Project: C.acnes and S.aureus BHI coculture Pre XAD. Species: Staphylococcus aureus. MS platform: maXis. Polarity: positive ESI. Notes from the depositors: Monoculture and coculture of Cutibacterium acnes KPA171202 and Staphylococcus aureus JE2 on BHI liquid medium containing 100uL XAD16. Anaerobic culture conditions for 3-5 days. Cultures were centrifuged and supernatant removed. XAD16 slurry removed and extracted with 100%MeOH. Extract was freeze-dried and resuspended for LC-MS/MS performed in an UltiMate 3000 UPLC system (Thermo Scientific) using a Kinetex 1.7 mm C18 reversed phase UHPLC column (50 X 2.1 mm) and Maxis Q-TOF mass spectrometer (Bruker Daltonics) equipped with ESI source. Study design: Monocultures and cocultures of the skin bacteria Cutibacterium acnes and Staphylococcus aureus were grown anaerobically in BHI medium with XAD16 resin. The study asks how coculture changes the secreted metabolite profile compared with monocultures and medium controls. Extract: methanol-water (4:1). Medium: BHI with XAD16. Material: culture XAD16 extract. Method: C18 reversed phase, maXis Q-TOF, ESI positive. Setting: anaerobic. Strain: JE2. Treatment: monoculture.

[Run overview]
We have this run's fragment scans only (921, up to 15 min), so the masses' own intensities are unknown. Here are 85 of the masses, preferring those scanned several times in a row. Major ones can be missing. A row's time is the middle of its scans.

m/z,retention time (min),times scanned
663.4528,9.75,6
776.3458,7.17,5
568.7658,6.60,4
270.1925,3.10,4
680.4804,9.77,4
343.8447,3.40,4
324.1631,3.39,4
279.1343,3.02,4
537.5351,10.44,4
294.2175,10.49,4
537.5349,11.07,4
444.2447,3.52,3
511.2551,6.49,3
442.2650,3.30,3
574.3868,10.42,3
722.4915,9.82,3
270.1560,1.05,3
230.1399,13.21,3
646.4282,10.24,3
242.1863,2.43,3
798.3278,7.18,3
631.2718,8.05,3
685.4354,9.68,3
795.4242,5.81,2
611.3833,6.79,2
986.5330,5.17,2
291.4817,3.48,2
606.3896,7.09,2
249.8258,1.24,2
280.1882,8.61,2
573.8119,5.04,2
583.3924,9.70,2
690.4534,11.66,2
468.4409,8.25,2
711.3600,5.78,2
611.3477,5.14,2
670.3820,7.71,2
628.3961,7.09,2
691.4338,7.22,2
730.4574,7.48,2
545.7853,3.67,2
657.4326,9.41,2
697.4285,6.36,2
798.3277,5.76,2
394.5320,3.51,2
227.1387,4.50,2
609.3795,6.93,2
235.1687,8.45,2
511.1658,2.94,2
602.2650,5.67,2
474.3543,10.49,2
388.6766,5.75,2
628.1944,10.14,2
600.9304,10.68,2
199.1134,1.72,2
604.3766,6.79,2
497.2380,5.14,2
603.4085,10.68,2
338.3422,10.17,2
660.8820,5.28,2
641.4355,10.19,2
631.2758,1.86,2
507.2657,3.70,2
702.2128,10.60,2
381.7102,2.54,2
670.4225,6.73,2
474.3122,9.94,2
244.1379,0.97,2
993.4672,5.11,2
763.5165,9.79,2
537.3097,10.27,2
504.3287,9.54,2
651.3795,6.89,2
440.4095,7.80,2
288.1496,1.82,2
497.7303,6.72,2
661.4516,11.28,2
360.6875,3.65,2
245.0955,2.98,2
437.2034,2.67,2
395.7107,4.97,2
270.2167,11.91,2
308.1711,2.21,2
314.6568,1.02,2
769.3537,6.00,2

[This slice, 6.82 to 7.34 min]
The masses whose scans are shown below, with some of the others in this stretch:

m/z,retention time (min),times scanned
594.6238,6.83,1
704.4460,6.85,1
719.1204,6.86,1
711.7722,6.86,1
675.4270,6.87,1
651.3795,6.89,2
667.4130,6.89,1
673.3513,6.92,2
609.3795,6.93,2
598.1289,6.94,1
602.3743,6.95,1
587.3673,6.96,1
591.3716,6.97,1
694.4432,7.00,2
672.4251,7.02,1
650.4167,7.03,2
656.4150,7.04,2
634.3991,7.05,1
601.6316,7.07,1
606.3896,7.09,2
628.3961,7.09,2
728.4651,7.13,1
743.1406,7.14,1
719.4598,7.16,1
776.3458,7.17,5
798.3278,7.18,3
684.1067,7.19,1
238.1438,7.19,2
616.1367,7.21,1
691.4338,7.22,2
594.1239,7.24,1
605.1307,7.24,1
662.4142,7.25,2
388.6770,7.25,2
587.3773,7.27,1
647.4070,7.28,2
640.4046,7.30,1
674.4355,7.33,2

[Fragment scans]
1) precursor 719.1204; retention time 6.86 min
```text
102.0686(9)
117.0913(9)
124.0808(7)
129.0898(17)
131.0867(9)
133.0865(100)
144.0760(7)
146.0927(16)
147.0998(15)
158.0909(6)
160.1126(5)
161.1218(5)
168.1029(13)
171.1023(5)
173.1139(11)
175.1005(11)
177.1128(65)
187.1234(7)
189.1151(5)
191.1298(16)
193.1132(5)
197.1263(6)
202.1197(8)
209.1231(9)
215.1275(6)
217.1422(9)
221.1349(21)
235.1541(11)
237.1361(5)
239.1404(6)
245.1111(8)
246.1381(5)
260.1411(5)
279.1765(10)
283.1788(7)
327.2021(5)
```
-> Low-mass fragments fit 144.0760 C5H10N3O2+, 133.0865 C6H13O3+, 117.0913 C6H13O2+. No formula scored well. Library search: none.

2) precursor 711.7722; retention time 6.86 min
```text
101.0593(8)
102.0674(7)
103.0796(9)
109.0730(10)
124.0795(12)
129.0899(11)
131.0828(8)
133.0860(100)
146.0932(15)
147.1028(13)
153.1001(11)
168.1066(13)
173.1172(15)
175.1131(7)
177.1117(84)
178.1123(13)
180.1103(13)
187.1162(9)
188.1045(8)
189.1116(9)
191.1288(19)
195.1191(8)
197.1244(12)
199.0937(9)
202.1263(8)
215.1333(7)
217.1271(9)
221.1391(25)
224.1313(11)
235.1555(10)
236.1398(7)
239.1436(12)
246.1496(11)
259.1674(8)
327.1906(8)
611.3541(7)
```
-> Low-mass fragments fit 173.1172 C9H17O3+, 133.0860 C6H13O3+. No formula scored well. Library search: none.

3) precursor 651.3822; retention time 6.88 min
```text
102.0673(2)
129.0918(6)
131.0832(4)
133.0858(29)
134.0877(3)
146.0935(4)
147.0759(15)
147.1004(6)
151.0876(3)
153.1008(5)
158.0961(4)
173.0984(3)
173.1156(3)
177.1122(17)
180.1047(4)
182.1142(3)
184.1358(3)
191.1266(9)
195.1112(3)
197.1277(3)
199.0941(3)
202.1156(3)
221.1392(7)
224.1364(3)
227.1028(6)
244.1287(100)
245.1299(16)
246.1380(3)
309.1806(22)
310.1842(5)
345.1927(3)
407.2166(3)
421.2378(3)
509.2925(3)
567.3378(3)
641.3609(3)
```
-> Low-mass fragments fit 147.0759 C5H11N2O3+, 133.0858 C6H13O3+. No formula scored well. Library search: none.

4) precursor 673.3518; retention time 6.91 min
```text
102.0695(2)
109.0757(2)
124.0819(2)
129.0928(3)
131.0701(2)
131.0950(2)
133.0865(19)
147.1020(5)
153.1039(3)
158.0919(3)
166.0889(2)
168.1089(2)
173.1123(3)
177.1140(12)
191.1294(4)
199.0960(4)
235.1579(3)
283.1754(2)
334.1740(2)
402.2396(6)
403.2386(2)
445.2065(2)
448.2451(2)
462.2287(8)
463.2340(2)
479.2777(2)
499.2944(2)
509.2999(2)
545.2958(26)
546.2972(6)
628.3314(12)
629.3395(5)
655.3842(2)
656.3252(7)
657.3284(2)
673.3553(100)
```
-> Likely formula C31H50N6O9 ([M+Na]+, ion C31H50N6NaO9+). A better scan would help confirm this. Confidence 0.72.
Peak formulas, by exact mass:
109.0757 = C6H9N2+
131.0701 = C6H11O3+
147.1020 = C7H15O3+
158.0919 = C6H12N3O2+
191.1294 = C10H15N4+
334.1740 = C15H25N3NaO4+
462.2287 = C28H32NO5+
628.3314 = C30H47N5NaO8+ loss of CH3NO
629.3395 = C30H48N5NaO8+•
656.3252 = C31H47N5NaO9+ loss of NH3
673.3553 = C31H50N6NaO9+ precursor

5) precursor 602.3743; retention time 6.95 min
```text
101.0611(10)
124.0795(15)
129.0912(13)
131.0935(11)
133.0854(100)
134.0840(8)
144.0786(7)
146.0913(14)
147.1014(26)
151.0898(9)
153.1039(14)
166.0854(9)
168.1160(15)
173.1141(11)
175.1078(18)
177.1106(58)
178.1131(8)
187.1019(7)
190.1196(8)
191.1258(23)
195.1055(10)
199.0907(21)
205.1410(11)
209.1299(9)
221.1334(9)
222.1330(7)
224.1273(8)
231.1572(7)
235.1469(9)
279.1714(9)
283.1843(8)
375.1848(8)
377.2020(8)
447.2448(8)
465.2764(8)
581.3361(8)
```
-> Low-mass fragments fit 147.1014 C7H15O3+, 129.0912 C7H13O2+. No formula scored well. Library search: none.

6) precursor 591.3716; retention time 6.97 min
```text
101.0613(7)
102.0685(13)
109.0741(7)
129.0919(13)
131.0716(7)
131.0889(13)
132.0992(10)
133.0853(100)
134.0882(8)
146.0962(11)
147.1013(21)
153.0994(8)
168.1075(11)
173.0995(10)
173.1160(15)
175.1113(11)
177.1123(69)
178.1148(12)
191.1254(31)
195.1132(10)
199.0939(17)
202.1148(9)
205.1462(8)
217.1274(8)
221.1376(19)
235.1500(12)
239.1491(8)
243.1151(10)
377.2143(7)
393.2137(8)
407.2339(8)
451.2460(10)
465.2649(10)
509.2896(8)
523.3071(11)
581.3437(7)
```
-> Neutral losses: C5H8 to 523.3071. Low-mass fragments fit 146.0962 C10H12N+. No formula scored well. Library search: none.

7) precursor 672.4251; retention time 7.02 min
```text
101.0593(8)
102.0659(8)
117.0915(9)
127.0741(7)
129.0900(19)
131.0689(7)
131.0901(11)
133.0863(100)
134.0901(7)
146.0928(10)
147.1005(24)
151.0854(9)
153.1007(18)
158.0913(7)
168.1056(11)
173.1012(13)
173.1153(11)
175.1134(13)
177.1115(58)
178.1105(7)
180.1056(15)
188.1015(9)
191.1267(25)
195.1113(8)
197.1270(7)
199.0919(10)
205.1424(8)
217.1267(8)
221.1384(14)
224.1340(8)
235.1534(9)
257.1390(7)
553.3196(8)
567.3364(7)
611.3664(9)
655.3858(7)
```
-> Low-mass fragments fit 133.0863 C6H13O3+, 117.0915 C6H13O2+, 102.0659 C3H8N3O+. No formula scored well. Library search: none.

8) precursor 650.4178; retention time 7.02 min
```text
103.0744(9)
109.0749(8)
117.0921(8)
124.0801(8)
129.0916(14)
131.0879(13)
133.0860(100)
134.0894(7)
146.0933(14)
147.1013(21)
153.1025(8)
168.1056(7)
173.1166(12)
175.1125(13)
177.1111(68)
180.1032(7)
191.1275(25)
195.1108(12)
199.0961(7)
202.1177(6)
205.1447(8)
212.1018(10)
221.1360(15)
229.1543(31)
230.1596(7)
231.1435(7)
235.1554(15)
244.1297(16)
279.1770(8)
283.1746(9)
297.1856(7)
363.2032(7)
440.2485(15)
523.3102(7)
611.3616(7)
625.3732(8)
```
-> Low-mass fragments fit 153.1025 C8H13N2O+, 133.0860 C6H13O3+, 129.0916 C7H13O2+. No formula scored well. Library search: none.

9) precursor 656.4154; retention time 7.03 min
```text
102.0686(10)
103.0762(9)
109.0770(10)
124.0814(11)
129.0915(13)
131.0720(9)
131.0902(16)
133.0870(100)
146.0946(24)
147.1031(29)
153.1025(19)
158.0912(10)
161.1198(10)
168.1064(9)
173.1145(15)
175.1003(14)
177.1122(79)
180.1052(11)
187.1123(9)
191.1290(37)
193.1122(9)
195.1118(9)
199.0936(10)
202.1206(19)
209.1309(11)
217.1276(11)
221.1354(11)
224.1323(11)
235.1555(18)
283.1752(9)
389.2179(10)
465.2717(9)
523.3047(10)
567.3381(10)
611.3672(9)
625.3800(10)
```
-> Low-mass fragments fit 153.1025 C8H13N2O+, 129.0915 C7H13O2+. No formula scored well. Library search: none.

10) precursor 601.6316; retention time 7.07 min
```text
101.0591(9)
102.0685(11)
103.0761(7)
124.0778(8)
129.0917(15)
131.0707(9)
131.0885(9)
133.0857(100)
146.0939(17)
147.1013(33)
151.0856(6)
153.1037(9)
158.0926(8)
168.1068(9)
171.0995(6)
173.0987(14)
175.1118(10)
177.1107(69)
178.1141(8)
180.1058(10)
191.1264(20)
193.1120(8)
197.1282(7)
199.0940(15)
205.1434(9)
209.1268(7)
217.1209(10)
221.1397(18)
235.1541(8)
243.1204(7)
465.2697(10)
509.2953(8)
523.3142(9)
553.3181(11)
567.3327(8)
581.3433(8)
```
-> Low-mass fragments fit 131.0707 C6H11O3+, 129.0917 C7H13O2+, 103.0761 C5H11O2+. No formula scored well. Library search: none.

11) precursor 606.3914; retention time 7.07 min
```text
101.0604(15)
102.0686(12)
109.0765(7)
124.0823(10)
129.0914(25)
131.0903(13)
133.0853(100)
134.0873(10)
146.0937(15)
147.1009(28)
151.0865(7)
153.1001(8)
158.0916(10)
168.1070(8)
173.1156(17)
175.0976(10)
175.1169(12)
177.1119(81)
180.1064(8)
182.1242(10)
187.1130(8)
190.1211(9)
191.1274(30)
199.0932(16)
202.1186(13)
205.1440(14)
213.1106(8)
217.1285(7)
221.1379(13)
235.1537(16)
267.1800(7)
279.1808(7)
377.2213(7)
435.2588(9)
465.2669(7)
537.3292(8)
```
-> Low-mass fragments fit 158.0916 C6H12N3O2+, 151.0865 C8H11N2O+, 129.0914 C7H13O2+, 109.0765 C6H9N2+, 101.0604 C5H9O2+. No formula scored well. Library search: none.

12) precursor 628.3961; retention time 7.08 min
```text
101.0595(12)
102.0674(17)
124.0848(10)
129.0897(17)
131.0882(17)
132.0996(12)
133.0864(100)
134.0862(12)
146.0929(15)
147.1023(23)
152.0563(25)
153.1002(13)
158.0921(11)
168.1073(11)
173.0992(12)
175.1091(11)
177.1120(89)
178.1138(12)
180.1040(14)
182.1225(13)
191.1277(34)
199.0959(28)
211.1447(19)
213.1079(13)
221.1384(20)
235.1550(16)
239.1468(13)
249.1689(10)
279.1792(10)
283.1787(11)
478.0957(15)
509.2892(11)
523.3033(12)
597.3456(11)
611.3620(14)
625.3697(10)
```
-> Low-mass fragments fit 158.0921 C6H12N3O2+, 133.0864 C6H13O3+. No formula scored well. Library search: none.

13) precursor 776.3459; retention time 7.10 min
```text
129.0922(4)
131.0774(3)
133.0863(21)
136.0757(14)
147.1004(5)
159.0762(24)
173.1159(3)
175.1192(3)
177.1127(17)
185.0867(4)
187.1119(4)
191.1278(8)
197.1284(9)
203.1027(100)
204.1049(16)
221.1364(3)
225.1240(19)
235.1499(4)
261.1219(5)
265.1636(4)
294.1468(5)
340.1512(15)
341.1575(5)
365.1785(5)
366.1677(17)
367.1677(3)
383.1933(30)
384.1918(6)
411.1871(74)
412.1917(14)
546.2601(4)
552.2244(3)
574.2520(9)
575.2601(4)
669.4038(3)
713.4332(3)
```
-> Likely formula C35H49N7O13 ([M+H]+, ion C35H50N7O13+). Confidence 0.86. Likely class: Polypeptides.
Peak formulas, by exact mass:
133.0863 = C6H13O3+
136.0757 = C8H10NO+
159.0762 = C6H11N2O3+
187.1119 = C13H15O+
191.1278 = C9H19O4+
197.1284 = C10H17N2O2+
225.1240 = C11H17N2O3+
294.1468 = C15H16N7+
383.1933 = C17H27N4O6+

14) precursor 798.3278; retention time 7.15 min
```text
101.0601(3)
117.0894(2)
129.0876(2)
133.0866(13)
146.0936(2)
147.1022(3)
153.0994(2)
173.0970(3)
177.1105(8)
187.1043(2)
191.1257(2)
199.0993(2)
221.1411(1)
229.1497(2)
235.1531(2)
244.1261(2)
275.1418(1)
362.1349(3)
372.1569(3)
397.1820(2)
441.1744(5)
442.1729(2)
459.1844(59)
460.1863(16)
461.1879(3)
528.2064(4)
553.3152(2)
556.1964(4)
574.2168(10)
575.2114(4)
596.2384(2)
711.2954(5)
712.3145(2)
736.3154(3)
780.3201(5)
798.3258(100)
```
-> Comes out with scan 13, and the two masses fit one molecule, C35H49N7O13, as [M+H]+ there and [M+Na]+ here. The ion is then C35H49N7NaO13+.
Peak formulas, by exact mass:
101.0601 = C5H9O2+
133.0866 = C6H13O3+
147.1022 = C7H15O3+
153.0994 = C6H14N2NaO+
177.1105 = C7H14N4Na+
780.3201 = C35H47N7NaO12+ loss of H2O
798.3258 = C35H49N7NaO13+ precursor

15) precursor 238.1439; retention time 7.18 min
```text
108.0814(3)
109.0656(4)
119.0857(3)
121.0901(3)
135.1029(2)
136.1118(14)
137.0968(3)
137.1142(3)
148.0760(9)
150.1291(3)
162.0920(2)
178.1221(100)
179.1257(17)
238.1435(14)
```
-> Likely formula C13H19NO3 ([M+H]+, ion C13H20NO3+). Confidence 0.89.
Peak formulas, by exact mass:
109.0656 = C7H9O+
136.1118 = C9H14N+
148.0760 = C9H10NO+ loss of C4H10O2
178.1221 = C11H16NO+ loss of C2H4O2
238.1435 = C13H20NO3+ precursor

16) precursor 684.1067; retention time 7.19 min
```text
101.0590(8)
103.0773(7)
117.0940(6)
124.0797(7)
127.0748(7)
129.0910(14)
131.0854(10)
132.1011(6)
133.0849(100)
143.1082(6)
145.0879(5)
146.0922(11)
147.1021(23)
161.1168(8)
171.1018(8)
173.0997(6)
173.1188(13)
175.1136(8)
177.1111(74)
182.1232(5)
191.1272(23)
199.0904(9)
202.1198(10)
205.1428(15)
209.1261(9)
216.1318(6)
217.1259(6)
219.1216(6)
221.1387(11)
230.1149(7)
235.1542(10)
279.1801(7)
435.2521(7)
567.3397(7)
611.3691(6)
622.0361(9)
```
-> Low-mass fragments fit 171.1018 C9H15O3+, 147.1021 C7H15O3+, 146.0922 C5H12N3O2+, 131.0854 C10H11+, 129.0910 C7H13O2+. No formula scored well. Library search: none.

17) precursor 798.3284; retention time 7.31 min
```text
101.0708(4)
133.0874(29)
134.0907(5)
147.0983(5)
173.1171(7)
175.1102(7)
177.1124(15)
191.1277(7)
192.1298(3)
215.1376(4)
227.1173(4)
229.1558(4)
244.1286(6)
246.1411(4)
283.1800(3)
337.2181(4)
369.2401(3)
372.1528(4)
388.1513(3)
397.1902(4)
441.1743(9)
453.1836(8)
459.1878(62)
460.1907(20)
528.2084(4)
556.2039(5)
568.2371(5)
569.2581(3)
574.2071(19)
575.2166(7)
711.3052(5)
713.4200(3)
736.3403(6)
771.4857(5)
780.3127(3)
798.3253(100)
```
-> This mass peaks at the same time as that of scan 13, and together they fit one molecule, C35H49N7O13, as [M+H]+ there and [M+Na]+ here. That would make the ion C35H49N7NaO13+.
Peak formulas, by exact mass:
101.0708 = C4H9N2O+
173.1171 = C9H17O3+
175.1102 = C10H13N3+•
191.1277 = C9H19O4+
227.1173 = C14H15N2O+
229.1558 = C14H22NaO+
283.1800 = C18H23N2O+
337.2181 = C12H29N6O5+
780.3127 = C35H47N7NaO12+ loss of H2O
798.3253 = C35H49N7NaO13+ precursor

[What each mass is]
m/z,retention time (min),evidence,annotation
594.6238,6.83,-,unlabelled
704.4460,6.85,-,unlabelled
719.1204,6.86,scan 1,unlabelled
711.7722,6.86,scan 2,unlabelled
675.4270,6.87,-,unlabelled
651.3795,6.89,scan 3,unlabelled
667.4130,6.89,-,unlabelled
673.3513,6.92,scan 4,probably C31H50N6O9 [M+Na]+
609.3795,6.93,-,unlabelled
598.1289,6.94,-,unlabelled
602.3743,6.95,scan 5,unlabelled
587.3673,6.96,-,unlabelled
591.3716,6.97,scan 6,unlabelled
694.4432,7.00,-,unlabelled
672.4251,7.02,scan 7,unlabelled
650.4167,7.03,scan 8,unlabelled
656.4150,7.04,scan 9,unlabelled
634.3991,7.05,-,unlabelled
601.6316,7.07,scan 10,unlabelled
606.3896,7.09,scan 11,unlabelled
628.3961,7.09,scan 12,unlabelled
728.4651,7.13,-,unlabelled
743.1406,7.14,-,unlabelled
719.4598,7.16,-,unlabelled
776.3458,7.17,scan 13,probably C35H49N7O13 [M+H]+
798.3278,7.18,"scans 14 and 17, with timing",probably [M+Na]+ of the molecule that gives 776.3458 (C35H49N7O13)
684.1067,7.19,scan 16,unlabelled
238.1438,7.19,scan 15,probably C13H19NO3 [M+H]+
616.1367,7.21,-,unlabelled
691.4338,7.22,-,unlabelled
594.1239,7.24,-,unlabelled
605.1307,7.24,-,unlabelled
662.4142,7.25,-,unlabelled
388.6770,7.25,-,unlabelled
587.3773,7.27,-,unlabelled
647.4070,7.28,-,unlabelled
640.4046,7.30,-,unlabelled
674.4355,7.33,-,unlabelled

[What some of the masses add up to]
- At 7.17 min, 2 masses probably come from one molecule, C35H49N7O13: 776.3458 [M+H]+ and 798.3278 [M+Na]+.